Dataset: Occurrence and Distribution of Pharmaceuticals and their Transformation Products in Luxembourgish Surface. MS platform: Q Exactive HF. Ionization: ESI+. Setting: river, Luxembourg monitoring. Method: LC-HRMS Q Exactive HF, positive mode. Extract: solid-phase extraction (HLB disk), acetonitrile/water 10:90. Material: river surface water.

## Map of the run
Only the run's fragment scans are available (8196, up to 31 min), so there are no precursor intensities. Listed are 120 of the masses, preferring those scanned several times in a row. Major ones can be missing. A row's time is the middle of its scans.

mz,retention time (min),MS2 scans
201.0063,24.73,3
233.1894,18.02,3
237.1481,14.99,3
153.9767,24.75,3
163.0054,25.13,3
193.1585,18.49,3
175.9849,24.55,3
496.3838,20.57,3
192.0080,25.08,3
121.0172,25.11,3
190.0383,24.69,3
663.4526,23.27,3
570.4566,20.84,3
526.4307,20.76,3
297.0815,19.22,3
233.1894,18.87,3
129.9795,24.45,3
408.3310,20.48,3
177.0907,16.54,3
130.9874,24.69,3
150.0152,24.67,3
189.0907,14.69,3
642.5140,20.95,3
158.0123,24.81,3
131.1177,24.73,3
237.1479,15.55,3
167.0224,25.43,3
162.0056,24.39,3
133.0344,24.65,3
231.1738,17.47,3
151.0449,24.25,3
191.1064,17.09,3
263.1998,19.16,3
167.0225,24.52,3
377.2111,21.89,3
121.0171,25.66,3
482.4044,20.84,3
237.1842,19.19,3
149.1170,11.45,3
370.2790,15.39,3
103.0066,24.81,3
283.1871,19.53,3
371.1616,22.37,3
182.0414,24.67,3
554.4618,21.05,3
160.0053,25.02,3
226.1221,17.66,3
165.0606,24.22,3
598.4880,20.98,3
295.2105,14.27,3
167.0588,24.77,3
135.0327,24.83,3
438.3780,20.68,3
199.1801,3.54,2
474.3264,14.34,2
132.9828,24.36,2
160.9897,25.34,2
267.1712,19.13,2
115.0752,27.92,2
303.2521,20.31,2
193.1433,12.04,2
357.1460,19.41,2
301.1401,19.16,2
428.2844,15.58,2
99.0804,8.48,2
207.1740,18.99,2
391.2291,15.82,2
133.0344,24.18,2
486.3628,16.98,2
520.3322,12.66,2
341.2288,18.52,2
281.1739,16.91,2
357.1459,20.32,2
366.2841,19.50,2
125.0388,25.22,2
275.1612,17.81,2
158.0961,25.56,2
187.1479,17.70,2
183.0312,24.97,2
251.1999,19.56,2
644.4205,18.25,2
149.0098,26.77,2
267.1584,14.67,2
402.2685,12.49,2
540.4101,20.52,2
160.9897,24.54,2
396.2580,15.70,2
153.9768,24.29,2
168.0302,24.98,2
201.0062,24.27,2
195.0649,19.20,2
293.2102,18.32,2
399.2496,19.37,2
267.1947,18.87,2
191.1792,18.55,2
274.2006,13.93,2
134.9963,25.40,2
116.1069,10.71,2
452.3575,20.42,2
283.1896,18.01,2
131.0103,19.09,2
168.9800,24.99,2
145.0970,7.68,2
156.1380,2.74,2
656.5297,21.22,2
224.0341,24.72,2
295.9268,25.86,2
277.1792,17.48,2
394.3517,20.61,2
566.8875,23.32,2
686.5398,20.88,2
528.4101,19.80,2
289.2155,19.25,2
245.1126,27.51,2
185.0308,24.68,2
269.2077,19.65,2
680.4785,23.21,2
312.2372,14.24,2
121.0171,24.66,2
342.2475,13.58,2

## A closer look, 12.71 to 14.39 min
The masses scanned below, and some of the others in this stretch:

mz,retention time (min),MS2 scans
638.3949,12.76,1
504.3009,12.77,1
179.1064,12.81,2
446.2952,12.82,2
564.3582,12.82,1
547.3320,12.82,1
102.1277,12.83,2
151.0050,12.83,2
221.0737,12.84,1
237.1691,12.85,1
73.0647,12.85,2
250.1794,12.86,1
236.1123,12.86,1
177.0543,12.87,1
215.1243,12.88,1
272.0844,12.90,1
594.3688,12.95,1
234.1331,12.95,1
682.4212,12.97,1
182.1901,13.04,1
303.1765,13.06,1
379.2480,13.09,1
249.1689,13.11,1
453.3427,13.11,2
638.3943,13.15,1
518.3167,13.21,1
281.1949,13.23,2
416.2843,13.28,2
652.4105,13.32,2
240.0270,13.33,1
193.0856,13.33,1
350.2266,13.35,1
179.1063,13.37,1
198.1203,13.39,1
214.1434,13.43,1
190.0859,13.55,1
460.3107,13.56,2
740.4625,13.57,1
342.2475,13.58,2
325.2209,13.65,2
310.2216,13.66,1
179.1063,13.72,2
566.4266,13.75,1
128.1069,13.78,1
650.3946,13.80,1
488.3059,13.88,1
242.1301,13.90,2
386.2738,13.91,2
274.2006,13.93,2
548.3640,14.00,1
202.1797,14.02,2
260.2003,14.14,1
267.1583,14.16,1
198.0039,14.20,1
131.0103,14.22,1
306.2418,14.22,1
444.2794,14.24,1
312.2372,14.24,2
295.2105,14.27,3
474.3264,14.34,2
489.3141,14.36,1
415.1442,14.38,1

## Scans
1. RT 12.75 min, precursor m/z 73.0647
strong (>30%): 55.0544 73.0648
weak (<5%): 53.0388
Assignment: Ion C4H9O+, likely [M+H]+ of C4H8O; structure open. Likely class: Organooxygen compounds.
Chance of each structure for C4H8O [M+H]+:
- Butanone, CCC(C)=O, p=0.47
- 2-methylpropanal, CC(C)C=O, p=0.11
- none of these, p=0.42
Peak assignments:
- 55.0544 C4H7+ (H2O lost)
- 73.0648 C4H9O+ precursor

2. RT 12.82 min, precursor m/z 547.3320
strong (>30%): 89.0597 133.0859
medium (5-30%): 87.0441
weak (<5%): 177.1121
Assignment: [M+H]+ of C24H50O13, probably dodecaethylene glycol, OCCOCCOCCOCCOCCOCCOCCOCCOCCOCCOCCOCCO. Likely class: Organooxygen compounds.
Chance of each structure for C24H50O13 [M+H]+:
- dodecaethylene glycol, OCCOCCOCCOCCOCCOCCOCCOCCOCCOCCOCCOCCO, p=0.84
- none of these, p=0.16
Peak assignments:
- 87.0441 C4H7O2+
- 89.0597 C4H9O2+ (piece *CCOCCO)
- 133.0859 C6H13O3+ (piece *CCOCCOCCO)
- 177.1121 C8H17O4+ (piece *CCOCCOCCOCCO)

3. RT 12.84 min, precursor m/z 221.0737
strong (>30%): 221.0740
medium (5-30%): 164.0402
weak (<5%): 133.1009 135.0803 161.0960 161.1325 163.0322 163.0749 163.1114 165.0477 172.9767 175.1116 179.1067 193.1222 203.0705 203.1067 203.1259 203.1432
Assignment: Tentative composition C11H13N2OS+. The call may need more than this one scan.
Peak assignments:
- 133.1009 C10H13+ (CN2OS lost)
- 135.0803 C9H11O+ (C2H2N2S lost)
- 161.0960 C11H13O+ (N2S lost)
- 163.0322 C8H7N2S+ (C3H6O lost)
- 164.0402 C8H8N2S+•
- 165.0477 C8H9N2S+ (C3H4O lost)
- 221.0740 C11H13N2OS+ precursor

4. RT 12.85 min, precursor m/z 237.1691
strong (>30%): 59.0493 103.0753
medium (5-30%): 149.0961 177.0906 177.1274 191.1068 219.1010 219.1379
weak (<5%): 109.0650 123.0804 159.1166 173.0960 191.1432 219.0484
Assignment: Ion C11H25O5+, likely [M+H]+ of C11H24O5; structure open. Likely class: Organooxygen compounds. A better scan would help confirm this.
Peak assignments:
- 59.0493 C3H7O+
- 103.0753 C5H11O2+
- 109.0650 C7H9O+
- 123.0804 C8H11O+
- 149.0961 C10H13O+

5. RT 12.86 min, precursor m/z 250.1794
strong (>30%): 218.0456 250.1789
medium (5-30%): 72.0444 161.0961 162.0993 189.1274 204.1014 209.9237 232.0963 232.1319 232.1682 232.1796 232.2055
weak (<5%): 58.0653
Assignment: Tentative composition C15H24NO2+. A better scan would help confirm this.

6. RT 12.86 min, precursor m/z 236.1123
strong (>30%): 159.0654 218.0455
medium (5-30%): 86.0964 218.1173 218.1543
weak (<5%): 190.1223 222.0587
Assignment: Tentative composition C9H18NO6+. The call may need more than this one scan.

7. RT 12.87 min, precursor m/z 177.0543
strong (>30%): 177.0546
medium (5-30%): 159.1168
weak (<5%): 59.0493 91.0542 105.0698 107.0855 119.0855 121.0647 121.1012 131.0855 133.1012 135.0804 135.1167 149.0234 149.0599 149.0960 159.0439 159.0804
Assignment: Tentative composition C10H9O3+. The call may need more than this one scan.

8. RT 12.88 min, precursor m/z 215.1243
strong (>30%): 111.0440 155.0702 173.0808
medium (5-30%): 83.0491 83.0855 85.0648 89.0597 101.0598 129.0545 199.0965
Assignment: Tentative composition C9H20NaO4+. This ion alone may not settle the call. Much of the strong signal is not assigned to this ion.

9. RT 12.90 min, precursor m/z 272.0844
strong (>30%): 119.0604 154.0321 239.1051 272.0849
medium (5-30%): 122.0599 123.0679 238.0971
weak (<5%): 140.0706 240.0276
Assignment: [M+H]+ of C14H13N3OS, probably Cc1c(CSc2nc3ccccc3[nH]2)[nH]ccc1=O.
Chance of each structure for C14H13N3OS [M+H]+:
- Cc1c(CSc2nc3ccccc3[nH]2)[nH]ccc1=O, p=0.72
- none of these, p=0.28
Peak assignments:
- 119.0604 C7H7N2+ (piece *c1nc2ccccc2[nH]1)
- 122.0599 C7H8NO+ (piece *Cc1[nH]ccc(=O)c1C)
- 154.0321 C7H8NOS+ (piece *SCc1[nH]ccc(=O)c1C)
- 238.0971 C14H12N3O+ (H2S lost)
- 239.1051 C14H13N3O+•
- 272.0849 C14H14N3OS+ precursor

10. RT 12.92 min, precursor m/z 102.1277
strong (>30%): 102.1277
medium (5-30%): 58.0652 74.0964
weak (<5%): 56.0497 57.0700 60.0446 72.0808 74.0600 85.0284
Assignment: [M+H]+ of C6H15N, probably Triethylamine, CCN(CC)CC. Likely class: Organonitrogen compounds.
Chance of each structure for C6H15N [M+H]+:
- Triethylamine, CCN(CC)CC, p=0.75
- none of these, p=0.25
Peak assignments:
- 57.0700 C4H9+ (C2H7N lost)
- 58.0652 C3H8N+ (C3H8 lost)
- 72.0808 C4H10N+ (C2H6 lost)
- 74.0964 C4H12N+ (C2H4 lost)
- 102.1277 C6H16N+ precursor

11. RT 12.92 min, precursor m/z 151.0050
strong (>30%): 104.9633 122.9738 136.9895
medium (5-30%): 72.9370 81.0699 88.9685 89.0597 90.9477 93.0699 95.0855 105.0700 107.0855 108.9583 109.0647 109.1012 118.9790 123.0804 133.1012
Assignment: Likely inorganic or metal-containing ion.

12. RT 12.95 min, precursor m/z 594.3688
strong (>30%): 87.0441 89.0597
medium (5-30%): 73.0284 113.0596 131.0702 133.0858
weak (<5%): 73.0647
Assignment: Ion C25H56NO14+, likely [M+NH4]+ of C25H52O14; structure open.
Chance of each structure for C25H52O14 [M+NH4]+:
- COC(O)COCCOCCOCCOCCOCCOCCOCCOCCOCCOCCOCCO, p=0.16
- OCCOCCOCCOCCOCCOCCOCCOCC(O)COCCOCCOCCOCCO (in silico), p=0.03
- none of these, p=0.81
Peak assignments:
- 73.0284 C3H5O2+
- 73.0647 C4H9O+
- 87.0441 C4H7O2+
- 89.0597 C4H9O2+
- 113.0596 C6H9O2+
- 131.0702 C6H11O3+
- 133.0858 C6H13O3+

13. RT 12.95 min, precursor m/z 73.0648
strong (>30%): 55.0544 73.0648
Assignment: Ion C4H9O+, likely [M+H]+ of C4H8O; structure open.
Chance of each structure for C4H8O [M+H]+:
- Butanone, CCC(C)=O, p=0.47
- 2-methylpropanal, CC(C)C=O, p=0.11
- none of these, p=0.42
Peak assignments:
- 55.0544 C4H7+ (H2O lost)
- 73.0648 C4H9O+ precursor

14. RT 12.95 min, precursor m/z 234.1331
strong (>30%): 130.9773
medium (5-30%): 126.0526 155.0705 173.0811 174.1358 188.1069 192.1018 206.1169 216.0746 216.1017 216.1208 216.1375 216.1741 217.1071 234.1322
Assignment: Tentative composition C10H20NO5+. This ion alone may not settle the call.

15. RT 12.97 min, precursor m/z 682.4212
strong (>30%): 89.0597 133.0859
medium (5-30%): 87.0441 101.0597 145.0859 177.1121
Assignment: Ion C29H64NO16+, likely [M+NH4]+ of C29H60O16; structure open.
Chance of each structure for C29H60O16 [M+NH4]+:
- OCCOCCOCCOCCOCCOCCOCCOCC(O)COCCOCCOCCOCCOCCOCCO (in silico), p=0.09
- COC(O)COCCOCCOCCOCCOCCOCCOCCOCCOCCOCCOCCOCCOCCO, p=0.05
- OCCOCCOCCOCCOCCOCCOCC(O)CC(O)COCCOCCOCCOCCOCCOCCO (in silico), p=0.03
- none of these, p=0.83
Peak assignments:
- 87.0441 C4H7O2+
- 89.0597 C4H9O2+
- 101.0597 C5H9O2+
- 133.0859 C6H13O3+
- 145.0859 C7H13O3+
- 177.1121 C8H17O4+

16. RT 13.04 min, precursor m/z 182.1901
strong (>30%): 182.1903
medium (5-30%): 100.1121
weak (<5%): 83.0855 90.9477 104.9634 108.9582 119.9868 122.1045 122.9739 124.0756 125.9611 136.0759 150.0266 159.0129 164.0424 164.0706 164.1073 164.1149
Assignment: Ion formula C12H24N+; adduct and structure open.

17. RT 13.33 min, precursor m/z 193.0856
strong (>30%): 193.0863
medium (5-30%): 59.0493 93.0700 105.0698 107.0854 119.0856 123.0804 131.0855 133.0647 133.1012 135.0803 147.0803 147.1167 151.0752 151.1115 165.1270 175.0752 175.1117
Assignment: Ion C11H13O3+, likely [M+H]+ of C11H12O3; structure open.
Peak assignments:
- 59.0493 C3H7O+
- 93.0700 C7H9+
- 105.0698 C8H9+ (C3H4O3 lost)
- 107.0854 C8H11+ (C3H2O3 lost)
- 119.0856 C9H11+ (C2H2O3 lost)
- 123.0804 C8H11O+ (C3H2O2 lost)
- 131.0855 C10H11+ (CH2O3 lost)
- 133.0647 C9H9O+ (C2H4O2 lost)
- 135.0803 C9H11O+ (C2H2O2 lost)
- 147.0803 C10H11O+ (CH2O2 lost)
- 151.0752 C9H11O2+ (C2H2O lost)
- 175.0752 C11H11O2+ (H2O lost)
- 193.0863 C11H13O3+ precursor

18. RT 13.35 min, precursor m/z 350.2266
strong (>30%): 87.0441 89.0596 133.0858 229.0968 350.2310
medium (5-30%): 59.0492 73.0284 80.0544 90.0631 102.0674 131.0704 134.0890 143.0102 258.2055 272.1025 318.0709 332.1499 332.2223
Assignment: Low-mass fragments fit 131.0704 C6H11O3+, 89.0596 C4H9O2+, 87.0441 C4H7O2+, 73.0284 C3H5O2+, 59.0492 C3H7O+. No formula scored well. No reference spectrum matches.

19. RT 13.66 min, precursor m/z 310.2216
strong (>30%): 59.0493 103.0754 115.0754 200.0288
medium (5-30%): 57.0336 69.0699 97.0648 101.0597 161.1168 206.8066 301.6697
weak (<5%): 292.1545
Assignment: Ion C14H32NO6+, likely [M+NH4]+ of C14H28O6; structure open.
Peak assignments:
- 57.0336 C3H5O+
- 59.0493 C3H7O+
- 69.0699 C5H9+
- 97.0648 C6H9O+
- 101.0597 C5H9O2+
- 103.0754 C5H11O2+
- 115.0754 C6H11O2+
- 161.1168 C8H17O3+

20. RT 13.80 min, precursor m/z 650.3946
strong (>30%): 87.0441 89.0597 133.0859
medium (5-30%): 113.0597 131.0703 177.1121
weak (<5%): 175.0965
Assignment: Ion C28H60NO15+, likely [M+NH4]+ of C28H56O15; structure open.
Chance of each structure:
- COC(=O)CCOCCOCCOCCOCCOCCOCCOCCOCCOCCOCCOCCOCCO as [M+NH4]+, p=0.24
- CC(=O)OCCOCCOCCOCCOCCOCCOCCOCCOCCOCCOCCOCCOCCO as [M+NH4]+, p=0.09
- NOCCOCCOCCOCCOCCOCCOCCOCCOCCOCCOCCOCCOCCOCCO as [M+H]+, p=0.07
- O=CCOCCOCCOCCOCCOCCOCCOCCOCCOCCOCCOCCOCCOCCO as [M+NH4]+ (in silico), p=0.03
- none of these, p=0.57
Peak assignments:
- 87.0441 C4H7O2+
- 89.0597 C4H9O2+
- 113.0597 C6H9O2+
- 131.0703 C6H11O3+
- 133.0859 C6H13O3+
- 175.0965 C8H15O4+
- 177.1121 C8H17O4+

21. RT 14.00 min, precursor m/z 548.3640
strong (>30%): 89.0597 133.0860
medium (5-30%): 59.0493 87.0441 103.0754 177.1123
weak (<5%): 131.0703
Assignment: Ion C24H54NO12+, likely [M+NH4]+ of C24H50O12; structure open.
Chance of each structure for C24H50O12 [M+NH4]+:
- CCOCCOCCOCCOCCOCCOCCOCCOCCOCCOCCOCCO (in silico), p=0.13
- none of these, p=0.87
Peak assignments:
- 59.0493 C3H7O+
- 87.0441 C4H7O2+
- 89.0597 C4H9O2+
- 103.0754 C5H11O2+
- 131.0703 C6H11O3+
- 133.0860 C6H13O3+
- 177.1123 C8H17O4+

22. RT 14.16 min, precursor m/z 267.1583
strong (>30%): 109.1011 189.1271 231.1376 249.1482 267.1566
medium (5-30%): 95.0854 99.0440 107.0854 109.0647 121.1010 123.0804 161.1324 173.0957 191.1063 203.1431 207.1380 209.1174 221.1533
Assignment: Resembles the [M+H-H2O]+ spectrum of artemisinin (CC1CCC2C(C)C(=O)OC3OC4(C)CCC1C32OO4, m/z 265.1434); the precursor differs by +H2. (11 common, 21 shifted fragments) That gives C15H23O4+. The scaffold is a hypothesis.
Peak assignments:
- 95.0854 C7H11+
- 99.0440 C5H7O2+
- 107.0854 C8H11+
- 109.0647 C7H9O+
- 109.1011 C8H13+
- 121.1010 C9H13+
- 123.0804 C8H11O+
- 161.1324 C12H17+
- 173.0957 C12H13O+
- 189.1271 C13H17O+ (C2H6O3 lost)
- 191.1063 C12H15O2+ (C3H8O2 lost)
- 203.1431 C14H19O+ (CH2O2 + H2O lost)
- 207.1380 C13H19O2+ (C2H4O2 lost)
- 209.1174 C12H17O3+ (C3H6O lost)
- 221.1533 C14H21O2+ (CH2O2 lost)
- 231.1376 C15H19O2+ (2 H2O lost)
- 249.1482 C15H21O3+ (H2O lost)
- 267.1566 C15H23O4+ precursor

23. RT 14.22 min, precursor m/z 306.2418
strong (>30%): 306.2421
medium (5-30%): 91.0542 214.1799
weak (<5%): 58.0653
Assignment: Ion C19H32NO2+, likely [M]+ of C19H32NO2; structure open.
Chance of each structure for C19H32NO2 [M]+:
- C[N+](C)(CCCCCCCCCC(=O)O)Cc1ccccc1 (in silico), p=0.21
- none of these, p=0.79
Peak assignments:
- 58.0653 C3H8N+
- 91.0542 C7H7+
- 214.1799 C12H24NO2+ (C7H8 lost)
- 306.2421 C19H32NO2+ precursor

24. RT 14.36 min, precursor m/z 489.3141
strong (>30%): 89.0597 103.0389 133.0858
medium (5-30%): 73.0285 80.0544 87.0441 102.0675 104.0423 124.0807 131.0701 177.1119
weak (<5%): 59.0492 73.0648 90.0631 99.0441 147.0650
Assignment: Low-mass fragments fit 103.0389 C4H7O3+, 89.0597 C4H9O2+, 87.0441 C4H7O2+, 73.0285 C3H5O2+. No formula scored well. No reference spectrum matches.

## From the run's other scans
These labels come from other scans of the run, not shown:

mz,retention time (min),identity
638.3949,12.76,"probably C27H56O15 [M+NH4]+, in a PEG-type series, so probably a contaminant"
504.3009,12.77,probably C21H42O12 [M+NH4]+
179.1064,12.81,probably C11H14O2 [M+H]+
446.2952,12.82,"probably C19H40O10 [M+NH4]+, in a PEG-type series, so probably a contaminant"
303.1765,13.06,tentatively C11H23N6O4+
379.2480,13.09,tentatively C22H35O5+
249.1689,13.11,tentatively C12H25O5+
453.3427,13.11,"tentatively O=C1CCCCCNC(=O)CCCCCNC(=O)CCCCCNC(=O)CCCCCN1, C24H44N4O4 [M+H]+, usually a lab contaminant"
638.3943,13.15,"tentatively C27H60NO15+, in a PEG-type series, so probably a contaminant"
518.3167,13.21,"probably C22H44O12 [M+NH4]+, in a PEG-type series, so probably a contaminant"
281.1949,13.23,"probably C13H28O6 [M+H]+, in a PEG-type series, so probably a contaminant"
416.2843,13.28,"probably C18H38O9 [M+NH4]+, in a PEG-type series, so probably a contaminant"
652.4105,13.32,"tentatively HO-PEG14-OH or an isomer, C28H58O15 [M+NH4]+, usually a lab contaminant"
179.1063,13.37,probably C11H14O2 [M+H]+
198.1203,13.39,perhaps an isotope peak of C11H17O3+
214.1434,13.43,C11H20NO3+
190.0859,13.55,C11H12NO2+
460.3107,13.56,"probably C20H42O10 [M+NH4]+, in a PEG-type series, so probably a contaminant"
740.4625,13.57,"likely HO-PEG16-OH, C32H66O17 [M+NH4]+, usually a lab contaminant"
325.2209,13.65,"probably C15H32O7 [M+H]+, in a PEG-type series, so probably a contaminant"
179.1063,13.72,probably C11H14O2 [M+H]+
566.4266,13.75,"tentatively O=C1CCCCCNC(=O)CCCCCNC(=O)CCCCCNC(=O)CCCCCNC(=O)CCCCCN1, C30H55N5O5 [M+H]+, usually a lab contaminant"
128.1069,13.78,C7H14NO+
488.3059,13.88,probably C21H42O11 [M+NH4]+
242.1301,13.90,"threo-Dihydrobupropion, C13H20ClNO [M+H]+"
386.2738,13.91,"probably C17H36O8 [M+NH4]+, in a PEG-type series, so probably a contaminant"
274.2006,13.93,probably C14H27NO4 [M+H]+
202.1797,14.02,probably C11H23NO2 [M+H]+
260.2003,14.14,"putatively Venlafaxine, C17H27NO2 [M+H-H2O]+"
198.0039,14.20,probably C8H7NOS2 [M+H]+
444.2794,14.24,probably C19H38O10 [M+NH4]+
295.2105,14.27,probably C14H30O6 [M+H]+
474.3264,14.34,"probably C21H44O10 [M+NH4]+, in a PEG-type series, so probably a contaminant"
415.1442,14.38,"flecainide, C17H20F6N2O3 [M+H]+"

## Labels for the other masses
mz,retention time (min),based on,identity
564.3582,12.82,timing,"probably [M+NH4]+ of the molecule that gives 547.3320 (likely dodecaethylene glycol), usually a lab contaminant"
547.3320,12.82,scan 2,"likely dodecaethylene glycol, C24H50O13 [M+H]+, usually a lab contaminant"
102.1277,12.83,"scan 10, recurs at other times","likely Triethylamine, C6H15N [M+H]+, usually a lab contaminant (perhaps background, or a peak's tail)"
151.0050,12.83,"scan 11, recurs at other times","probably an inorganic or metal-containing ion (perhaps background, or a peak's tail)"
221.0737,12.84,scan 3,tentatively C11H13N2OS+
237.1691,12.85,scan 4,"probably C11H24O5 [M+H]+, in a PEG-type series, so probably a contaminant"
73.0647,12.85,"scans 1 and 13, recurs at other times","probably C4H8O [M+H]+ (perhaps background, or a peak's tail)"
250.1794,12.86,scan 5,tentatively C15H24NO2+
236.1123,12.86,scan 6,tentatively C9H18NO6+
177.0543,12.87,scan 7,tentatively C10H9O3+
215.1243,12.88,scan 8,tentatively C9H20NaO4+ (the spectrum may be mixed)
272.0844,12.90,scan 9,"likely Cc1c(CSc2nc3ccccc3[nH]2)[nH]ccc1=O, C14H13N3OS [M+H]+"
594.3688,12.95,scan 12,"probably C25H52O14 [M+NH4]+, in a PEG-type series, so probably a contaminant"
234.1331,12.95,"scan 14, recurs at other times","tentatively C10H20NO5+ (perhaps background, or a peak's tail)"
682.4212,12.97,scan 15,"probably C29H60O16 [M+NH4]+, in a PEG-type series, so probably a contaminant"
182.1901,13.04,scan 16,probably C12H24N+
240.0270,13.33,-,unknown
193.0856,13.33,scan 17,probably C11H12O3 [M+H]+
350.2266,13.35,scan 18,unknown
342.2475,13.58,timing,"probably [M+NH4]+ of the molecule that gives 325.2209 (C15H32O7), in a PEG-type series, so probably a contaminant"
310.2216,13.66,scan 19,probably C14H28O6 [M+NH4]+
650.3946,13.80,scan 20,"probably C28H56O15 [M+NH4]+, in a PEG-type series, so probably a contaminant"
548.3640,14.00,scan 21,"probably C24H50O12 [M+NH4]+, in a PEG-type series, so probably a contaminant"
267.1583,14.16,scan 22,C15H23O4+
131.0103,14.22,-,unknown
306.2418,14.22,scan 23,probably C19H32NO2 [M]+
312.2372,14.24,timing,probably [M+NH4]+ of the molecule that gives 295.2105 (C14H30O6)
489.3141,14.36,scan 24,unknown

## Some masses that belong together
- At 12.82 min, 2 masses probably come from one molecule, likely dodecaethylene glycol (C24H50O13), usually a lab contaminant: 547.3320 [M+H]+ and 564.3582 [M+NH4]+.
- At 13.65 min, 2 masses probably come from one molecule, C15H32O7, in a PEG-type series, so probably a contaminant: 325.2209 [M+H]+ and 342.2475 [M+NH4]+.
- At 14.27 min, 2 masses probably come from one molecule, C14H30O6: 295.2105 [M+H]+ and 312.2372 [M+NH4]+.